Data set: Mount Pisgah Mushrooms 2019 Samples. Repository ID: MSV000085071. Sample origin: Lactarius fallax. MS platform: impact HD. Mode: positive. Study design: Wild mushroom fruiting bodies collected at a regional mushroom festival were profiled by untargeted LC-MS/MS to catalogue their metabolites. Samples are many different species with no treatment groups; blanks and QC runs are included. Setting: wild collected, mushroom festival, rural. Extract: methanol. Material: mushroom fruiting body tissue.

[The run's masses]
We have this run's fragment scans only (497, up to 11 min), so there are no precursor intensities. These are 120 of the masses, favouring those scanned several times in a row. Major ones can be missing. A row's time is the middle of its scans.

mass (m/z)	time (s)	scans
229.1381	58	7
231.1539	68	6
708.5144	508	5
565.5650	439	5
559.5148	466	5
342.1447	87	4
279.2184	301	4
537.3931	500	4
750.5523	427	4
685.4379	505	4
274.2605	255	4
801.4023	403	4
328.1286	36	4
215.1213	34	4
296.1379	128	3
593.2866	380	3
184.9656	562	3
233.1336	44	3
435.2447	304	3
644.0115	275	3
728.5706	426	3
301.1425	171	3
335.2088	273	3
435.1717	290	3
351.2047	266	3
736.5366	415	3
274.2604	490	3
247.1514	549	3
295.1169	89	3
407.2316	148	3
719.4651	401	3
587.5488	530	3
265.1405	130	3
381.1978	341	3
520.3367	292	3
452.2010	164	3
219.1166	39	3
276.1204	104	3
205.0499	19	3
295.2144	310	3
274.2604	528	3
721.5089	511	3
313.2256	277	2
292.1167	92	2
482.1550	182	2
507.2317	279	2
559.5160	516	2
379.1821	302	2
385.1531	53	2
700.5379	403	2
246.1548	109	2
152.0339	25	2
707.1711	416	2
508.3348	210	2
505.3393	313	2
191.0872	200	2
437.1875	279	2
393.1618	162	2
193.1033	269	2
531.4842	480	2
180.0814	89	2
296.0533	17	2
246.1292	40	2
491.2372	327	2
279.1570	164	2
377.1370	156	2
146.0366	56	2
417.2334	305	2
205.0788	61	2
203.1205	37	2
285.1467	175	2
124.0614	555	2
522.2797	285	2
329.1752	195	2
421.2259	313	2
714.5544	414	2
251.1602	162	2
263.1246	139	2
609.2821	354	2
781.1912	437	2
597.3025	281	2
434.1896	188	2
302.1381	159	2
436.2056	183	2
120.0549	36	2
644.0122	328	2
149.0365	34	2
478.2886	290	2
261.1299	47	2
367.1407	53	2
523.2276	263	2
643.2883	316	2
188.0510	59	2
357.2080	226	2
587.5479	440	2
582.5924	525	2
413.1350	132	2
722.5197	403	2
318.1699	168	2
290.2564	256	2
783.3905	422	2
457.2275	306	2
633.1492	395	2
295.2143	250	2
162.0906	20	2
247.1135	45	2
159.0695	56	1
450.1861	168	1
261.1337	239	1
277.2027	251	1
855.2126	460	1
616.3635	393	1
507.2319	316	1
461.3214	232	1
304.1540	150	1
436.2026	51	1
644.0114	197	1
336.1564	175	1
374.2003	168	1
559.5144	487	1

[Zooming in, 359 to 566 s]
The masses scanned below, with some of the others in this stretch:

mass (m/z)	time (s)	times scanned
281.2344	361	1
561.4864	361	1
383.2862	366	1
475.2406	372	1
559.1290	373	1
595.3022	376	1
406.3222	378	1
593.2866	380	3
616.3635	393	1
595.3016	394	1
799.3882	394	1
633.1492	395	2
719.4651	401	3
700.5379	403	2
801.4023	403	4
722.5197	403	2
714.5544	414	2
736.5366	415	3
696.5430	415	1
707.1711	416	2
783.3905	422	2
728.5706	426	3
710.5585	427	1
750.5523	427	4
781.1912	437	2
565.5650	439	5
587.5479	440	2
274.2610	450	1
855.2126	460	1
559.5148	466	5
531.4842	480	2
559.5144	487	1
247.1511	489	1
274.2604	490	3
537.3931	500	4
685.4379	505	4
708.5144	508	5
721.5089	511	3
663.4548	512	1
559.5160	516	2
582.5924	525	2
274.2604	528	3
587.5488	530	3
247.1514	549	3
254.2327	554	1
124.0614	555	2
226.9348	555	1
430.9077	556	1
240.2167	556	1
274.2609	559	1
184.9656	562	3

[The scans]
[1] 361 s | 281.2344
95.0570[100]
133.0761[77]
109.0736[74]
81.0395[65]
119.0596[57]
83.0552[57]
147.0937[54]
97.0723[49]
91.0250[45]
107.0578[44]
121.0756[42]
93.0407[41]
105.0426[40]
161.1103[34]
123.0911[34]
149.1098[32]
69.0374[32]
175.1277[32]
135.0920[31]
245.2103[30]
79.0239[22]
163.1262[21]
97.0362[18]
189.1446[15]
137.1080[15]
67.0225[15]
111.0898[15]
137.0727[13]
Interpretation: By mass alone: 137.1080 C8H13N2+, 135.0920 C8H11N2+, 123.0911 C7H11N2+, 121.0756 C7H9N2+.

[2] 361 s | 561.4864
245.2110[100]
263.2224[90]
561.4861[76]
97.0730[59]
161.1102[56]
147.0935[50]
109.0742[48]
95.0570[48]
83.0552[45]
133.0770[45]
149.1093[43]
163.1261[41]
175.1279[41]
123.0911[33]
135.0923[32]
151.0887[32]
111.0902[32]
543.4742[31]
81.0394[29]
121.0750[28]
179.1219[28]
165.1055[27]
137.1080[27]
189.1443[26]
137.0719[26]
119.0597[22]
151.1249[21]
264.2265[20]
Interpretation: Precursor loses H2O to 543.4742. By mass alone: 137.1080 C8H13N2+, 123.0911 C7H11N2+, 119.0597 C7H7N2+.

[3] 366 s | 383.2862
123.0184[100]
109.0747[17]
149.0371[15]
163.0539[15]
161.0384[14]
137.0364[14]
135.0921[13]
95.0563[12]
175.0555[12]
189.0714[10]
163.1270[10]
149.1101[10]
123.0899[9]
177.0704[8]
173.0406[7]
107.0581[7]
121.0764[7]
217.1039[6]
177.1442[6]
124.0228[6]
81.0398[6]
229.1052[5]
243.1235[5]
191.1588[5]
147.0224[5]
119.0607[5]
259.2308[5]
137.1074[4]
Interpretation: By mass alone: 135.0921 C8H11N2+, 123.0184 C5H3N2O2+, 121.0764 C7H9N2+.

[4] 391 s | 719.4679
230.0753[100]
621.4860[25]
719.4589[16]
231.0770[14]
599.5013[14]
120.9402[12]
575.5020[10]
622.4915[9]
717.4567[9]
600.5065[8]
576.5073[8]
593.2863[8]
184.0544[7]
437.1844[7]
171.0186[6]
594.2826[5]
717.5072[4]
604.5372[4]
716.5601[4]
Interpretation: Best ion formula, uncertain: C39H69NaO8P+. A better scan would help confirm this.

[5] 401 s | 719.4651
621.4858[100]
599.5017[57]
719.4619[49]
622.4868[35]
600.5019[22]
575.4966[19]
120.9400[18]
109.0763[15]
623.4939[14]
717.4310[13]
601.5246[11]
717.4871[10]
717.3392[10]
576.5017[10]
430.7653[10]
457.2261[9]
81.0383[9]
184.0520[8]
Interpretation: Best ion formula, uncertain: C39H69NaO8P+. Confidence 0.51.
Peak assignments: m/z 719.4619 precursor; m/z 621.4858 C39H66NaO4+ loss of H3PO4; m/z 599.5017 C37H68NaO4+

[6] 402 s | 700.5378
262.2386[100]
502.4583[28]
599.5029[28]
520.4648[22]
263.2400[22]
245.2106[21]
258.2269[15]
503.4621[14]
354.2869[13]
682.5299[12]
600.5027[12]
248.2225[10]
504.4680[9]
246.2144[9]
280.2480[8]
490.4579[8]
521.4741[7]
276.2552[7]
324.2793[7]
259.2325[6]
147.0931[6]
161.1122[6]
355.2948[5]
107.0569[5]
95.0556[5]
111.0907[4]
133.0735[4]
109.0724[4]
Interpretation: A weak lead: HexCer 33:2;O3, C39H73NO9, [M+H]+. Confidence 0.53.
Peak assignments: m/z 521.4741 C37H61O+; m/z 520.4648 C37H60O+•; m/z 503.4621 C37H59+; m/z 262.2386 C14H32NO3+; m/z 248.2225 C13H30NO3+; m/z 245.2106 C14H29O3+

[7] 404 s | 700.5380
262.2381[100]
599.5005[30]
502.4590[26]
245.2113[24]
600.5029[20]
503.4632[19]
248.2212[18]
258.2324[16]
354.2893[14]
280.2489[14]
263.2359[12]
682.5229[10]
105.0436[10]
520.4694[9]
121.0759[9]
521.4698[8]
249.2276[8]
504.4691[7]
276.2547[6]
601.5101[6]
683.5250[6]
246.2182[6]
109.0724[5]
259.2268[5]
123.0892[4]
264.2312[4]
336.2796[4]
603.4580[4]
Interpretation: A weak lead: HexCer 33:2;O3, C39H73NO9, [M+H]+. Confidence 0.52.
Peak assignments: m/z 682.5229 C39H72NO8+ loss of H2O; m/z 521.4698 C37H61O+; m/z 503.4632 C37H59+; m/z 276.2547 C15H34NO3+; m/z 264.2312 C17H30NO+; m/z 263.2359 C18H31O+; m/z 262.2381 C14H32NO3+; m/z 259.2268 C15H31O3+; m/z 248.2212 C13H30NO3+; m/z 245.2113 C14H29O3+

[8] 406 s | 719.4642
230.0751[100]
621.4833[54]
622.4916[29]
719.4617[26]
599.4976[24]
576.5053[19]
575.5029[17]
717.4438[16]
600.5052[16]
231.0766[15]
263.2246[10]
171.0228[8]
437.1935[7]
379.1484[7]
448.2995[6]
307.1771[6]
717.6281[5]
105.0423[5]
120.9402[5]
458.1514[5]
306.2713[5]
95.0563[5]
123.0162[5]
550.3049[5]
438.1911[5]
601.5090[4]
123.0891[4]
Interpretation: The ion is C39H69NaO8P+. A better scan would help confirm this.

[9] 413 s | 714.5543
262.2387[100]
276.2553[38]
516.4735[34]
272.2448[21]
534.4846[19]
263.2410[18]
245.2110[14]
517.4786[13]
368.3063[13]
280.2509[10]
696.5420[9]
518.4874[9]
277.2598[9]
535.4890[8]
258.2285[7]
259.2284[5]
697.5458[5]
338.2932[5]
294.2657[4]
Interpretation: A weak lead: HexCer 34:2;O3, C40H75NO9, [M+H]+. Confidence 0.67.
Peak assignments: m/z 696.5420 C40H74NO8+ loss of H2O; m/z 368.3063 C26H40O+•; m/z 262.2387 C14H32NO3+; m/z 245.2110 C14H29O3+

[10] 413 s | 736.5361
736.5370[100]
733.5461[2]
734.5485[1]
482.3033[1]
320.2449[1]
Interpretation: Comes out with scan 9, and the two masses fit one molecule, C40H75NO9, as [M+H]+ there and [M+Na]+ here. The ion is then C40H75NNaO9+.

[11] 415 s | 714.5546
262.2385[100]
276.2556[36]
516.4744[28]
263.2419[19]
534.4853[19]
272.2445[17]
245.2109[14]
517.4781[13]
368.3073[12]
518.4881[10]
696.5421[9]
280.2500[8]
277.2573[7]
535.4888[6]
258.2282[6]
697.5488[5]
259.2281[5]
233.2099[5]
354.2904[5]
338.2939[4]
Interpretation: Ion C40H76NO9+, likely [M+H]+ of C40H75NO9; structure open. Confidence 0.79.
Peak assignments: m/z 696.5421 C40H74NO8+ loss of H2O; m/z 534.4853 C34H64NO3+; m/z 368.3073 C26H40O+•; m/z 262.2385 C14H32NO3+; m/z 259.2281 C15H31O3+; m/z 245.2109 C14H29O3+; m/z 233.2099 C13H29O3+

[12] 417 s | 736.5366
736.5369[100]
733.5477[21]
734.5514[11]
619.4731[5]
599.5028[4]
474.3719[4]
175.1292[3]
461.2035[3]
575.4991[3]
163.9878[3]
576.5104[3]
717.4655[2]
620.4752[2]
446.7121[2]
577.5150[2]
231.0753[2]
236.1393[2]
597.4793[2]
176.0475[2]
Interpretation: Elutes with scan 9, and together they fit one molecule, C40H75NO9, as [M+H]+ there and [M+Na]+ here. The ion is then C40H75NNaO9+.

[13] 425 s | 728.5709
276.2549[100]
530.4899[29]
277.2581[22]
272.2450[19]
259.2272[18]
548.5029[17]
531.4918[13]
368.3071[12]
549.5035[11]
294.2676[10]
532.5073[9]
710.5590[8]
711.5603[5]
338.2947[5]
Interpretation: Best ion formula, uncertain: C41H78NO9+. A better scan would help confirm this.

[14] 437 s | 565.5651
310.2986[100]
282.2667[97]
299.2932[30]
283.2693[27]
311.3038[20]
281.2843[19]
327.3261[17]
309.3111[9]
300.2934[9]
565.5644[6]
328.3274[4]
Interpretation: Ranked ion formulas (unconfirmed): C36H73N2O2+, score 0.16.

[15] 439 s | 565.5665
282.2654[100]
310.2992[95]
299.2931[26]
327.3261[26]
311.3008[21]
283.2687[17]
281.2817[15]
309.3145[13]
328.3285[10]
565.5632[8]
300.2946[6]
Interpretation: Ranked ion formulas (unconfirmed): C36H73N2O2+, score 0.35.

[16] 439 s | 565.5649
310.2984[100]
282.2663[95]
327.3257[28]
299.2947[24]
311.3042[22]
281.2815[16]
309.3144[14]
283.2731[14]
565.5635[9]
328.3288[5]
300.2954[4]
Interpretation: Ranked ion formulas (unconfirmed): C36H73N2O2+, score 0.36.

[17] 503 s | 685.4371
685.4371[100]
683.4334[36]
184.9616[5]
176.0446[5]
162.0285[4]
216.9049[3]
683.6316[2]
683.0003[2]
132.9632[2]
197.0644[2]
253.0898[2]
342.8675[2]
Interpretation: Best ion formula, uncertain: C42H63NaO4P+. This ion alone may not settle the call.

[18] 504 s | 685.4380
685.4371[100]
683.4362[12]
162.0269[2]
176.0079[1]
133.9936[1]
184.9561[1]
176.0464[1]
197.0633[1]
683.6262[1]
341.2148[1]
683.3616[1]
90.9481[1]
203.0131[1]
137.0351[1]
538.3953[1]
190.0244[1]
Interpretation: Best ion formula, uncertain: C42H63NaO4P+. This ion alone may not settle the call.

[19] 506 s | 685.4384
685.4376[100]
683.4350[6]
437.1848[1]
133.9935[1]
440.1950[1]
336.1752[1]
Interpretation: The ion is C42H63NaO4P+. This ion alone may not settle the call.

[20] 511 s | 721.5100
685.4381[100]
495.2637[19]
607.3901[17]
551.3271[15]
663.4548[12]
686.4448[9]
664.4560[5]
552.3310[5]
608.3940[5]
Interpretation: Best ion formula, uncertain: C44H70N2O4P+. This ion alone may not settle the call. Some main peaks are unassigned, so the spectrum may be mixed.

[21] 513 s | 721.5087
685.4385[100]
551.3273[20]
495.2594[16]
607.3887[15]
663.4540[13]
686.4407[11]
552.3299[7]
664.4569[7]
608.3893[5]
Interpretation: Best ion formula, uncertain: C44H70N2O4P+. This ion alone may not settle the call. Some main peaks are unassigned, so the spectrum may be mixed.

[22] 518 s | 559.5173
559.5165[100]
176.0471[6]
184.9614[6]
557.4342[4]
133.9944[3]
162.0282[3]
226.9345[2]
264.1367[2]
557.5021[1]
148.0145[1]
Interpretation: Likely inorganic or metal-containing ion. A better scan would help confirm this. Confidence 0.52.

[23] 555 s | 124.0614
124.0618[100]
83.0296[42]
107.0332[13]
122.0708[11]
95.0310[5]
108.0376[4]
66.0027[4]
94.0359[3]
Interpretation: Best ion formula, uncertain: C3H10NO4+. A better scan would help confirm this.

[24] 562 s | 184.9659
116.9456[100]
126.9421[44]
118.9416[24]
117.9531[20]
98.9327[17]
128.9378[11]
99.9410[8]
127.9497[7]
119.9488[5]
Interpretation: Likely inorganic or metal-containing ion. Confidence 0.80.

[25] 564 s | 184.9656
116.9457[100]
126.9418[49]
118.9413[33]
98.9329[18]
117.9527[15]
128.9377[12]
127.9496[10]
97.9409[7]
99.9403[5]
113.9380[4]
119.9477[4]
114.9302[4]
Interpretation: Likely inorganic or metal-containing ion. Confidence 0.80.

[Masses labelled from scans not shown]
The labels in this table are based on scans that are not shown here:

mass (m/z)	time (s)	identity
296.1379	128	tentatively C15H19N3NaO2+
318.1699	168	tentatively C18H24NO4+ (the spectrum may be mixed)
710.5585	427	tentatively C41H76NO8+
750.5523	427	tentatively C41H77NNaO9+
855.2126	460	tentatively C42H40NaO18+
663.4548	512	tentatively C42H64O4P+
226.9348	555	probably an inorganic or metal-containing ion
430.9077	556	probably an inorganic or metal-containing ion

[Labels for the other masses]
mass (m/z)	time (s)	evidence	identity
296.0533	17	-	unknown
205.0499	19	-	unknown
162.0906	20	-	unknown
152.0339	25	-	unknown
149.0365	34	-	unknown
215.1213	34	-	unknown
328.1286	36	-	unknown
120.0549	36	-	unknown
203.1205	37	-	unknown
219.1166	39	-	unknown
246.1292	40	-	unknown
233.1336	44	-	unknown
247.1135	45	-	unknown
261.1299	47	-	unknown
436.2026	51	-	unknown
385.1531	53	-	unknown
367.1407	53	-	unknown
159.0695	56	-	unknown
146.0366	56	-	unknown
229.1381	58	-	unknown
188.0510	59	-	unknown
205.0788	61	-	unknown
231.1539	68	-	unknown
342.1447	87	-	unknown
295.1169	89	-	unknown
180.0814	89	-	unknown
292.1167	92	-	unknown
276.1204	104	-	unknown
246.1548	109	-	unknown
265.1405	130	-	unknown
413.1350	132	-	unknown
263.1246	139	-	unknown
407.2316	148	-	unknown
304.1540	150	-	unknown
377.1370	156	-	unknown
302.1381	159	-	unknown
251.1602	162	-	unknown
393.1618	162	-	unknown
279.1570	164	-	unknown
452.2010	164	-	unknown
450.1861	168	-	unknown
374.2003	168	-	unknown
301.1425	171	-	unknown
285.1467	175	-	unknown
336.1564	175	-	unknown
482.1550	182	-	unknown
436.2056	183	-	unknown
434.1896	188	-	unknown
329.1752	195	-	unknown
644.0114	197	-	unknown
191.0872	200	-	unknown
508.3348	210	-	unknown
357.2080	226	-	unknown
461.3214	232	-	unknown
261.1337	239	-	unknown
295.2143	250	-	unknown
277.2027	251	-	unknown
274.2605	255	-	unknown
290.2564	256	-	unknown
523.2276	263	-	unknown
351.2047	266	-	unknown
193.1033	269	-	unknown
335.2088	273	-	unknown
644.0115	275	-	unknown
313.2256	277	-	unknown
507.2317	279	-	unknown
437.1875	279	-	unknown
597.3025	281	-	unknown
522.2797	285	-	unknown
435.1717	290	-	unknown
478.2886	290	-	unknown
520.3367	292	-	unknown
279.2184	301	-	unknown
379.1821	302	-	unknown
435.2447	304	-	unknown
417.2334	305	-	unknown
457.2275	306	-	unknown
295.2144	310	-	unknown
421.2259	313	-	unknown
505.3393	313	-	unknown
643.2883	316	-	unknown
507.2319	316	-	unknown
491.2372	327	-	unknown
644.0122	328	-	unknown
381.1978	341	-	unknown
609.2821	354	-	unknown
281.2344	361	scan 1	unknown
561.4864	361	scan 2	unknown
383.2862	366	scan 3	unknown
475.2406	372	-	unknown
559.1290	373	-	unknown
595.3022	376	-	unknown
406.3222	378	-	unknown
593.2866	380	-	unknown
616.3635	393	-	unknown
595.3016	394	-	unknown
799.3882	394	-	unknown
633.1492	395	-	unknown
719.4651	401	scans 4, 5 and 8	tentatively C39H69NaO8P+
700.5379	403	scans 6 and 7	tentatively HexCer 33:2;O3, C39H73NO9 [M+H]+
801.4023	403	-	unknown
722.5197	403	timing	probably [M+Na]+ of the molecule that gives 700.5379 (tentatively HexCer 33:2;O3)
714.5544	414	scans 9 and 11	tentatively HexCer 34:2;O3, C40H75NO9 [M+H]+
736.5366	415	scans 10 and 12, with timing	probably [M+Na]+ of the molecule that gives 714.5544 (tentatively HexCer 34:2;O3)
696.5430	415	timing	probably [M+H-H2O]+ of the molecule that gives 714.5544 (tentatively HexCer 34:2;O3)
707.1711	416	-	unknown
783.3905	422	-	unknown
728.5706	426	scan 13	tentatively C41H78NO9+
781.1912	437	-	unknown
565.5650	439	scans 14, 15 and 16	unknown
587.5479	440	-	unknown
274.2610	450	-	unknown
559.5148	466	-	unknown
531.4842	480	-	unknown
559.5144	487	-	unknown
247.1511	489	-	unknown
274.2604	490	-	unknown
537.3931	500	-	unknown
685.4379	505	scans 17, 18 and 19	tentatively C42H63NaO4P+
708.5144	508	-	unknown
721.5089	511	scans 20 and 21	tentatively C44H70N2O4P+ (the spectrum may be mixed)
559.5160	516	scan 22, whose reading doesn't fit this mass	unknown
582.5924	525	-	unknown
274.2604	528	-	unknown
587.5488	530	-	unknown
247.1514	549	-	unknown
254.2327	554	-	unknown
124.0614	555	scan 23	tentatively C3H10NO4+
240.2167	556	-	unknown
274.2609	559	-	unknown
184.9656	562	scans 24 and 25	probably an inorganic or metal-containing ion

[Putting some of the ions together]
- At 403 s, 2 masses probably come from one molecule, tentatively HexCer 33:2;O3 (C39H73NO9): 700.5379 [M+H]+ and 722.5197 [M+Na]+.
- At 414 s, 3 masses probably come from one molecule, tentatively HexCer 34:2;O3 (C40H75NO9): 714.5544 [M+H]+, 736.5366 [M+Na]+ and 696.5430 [M+H-H2O]+.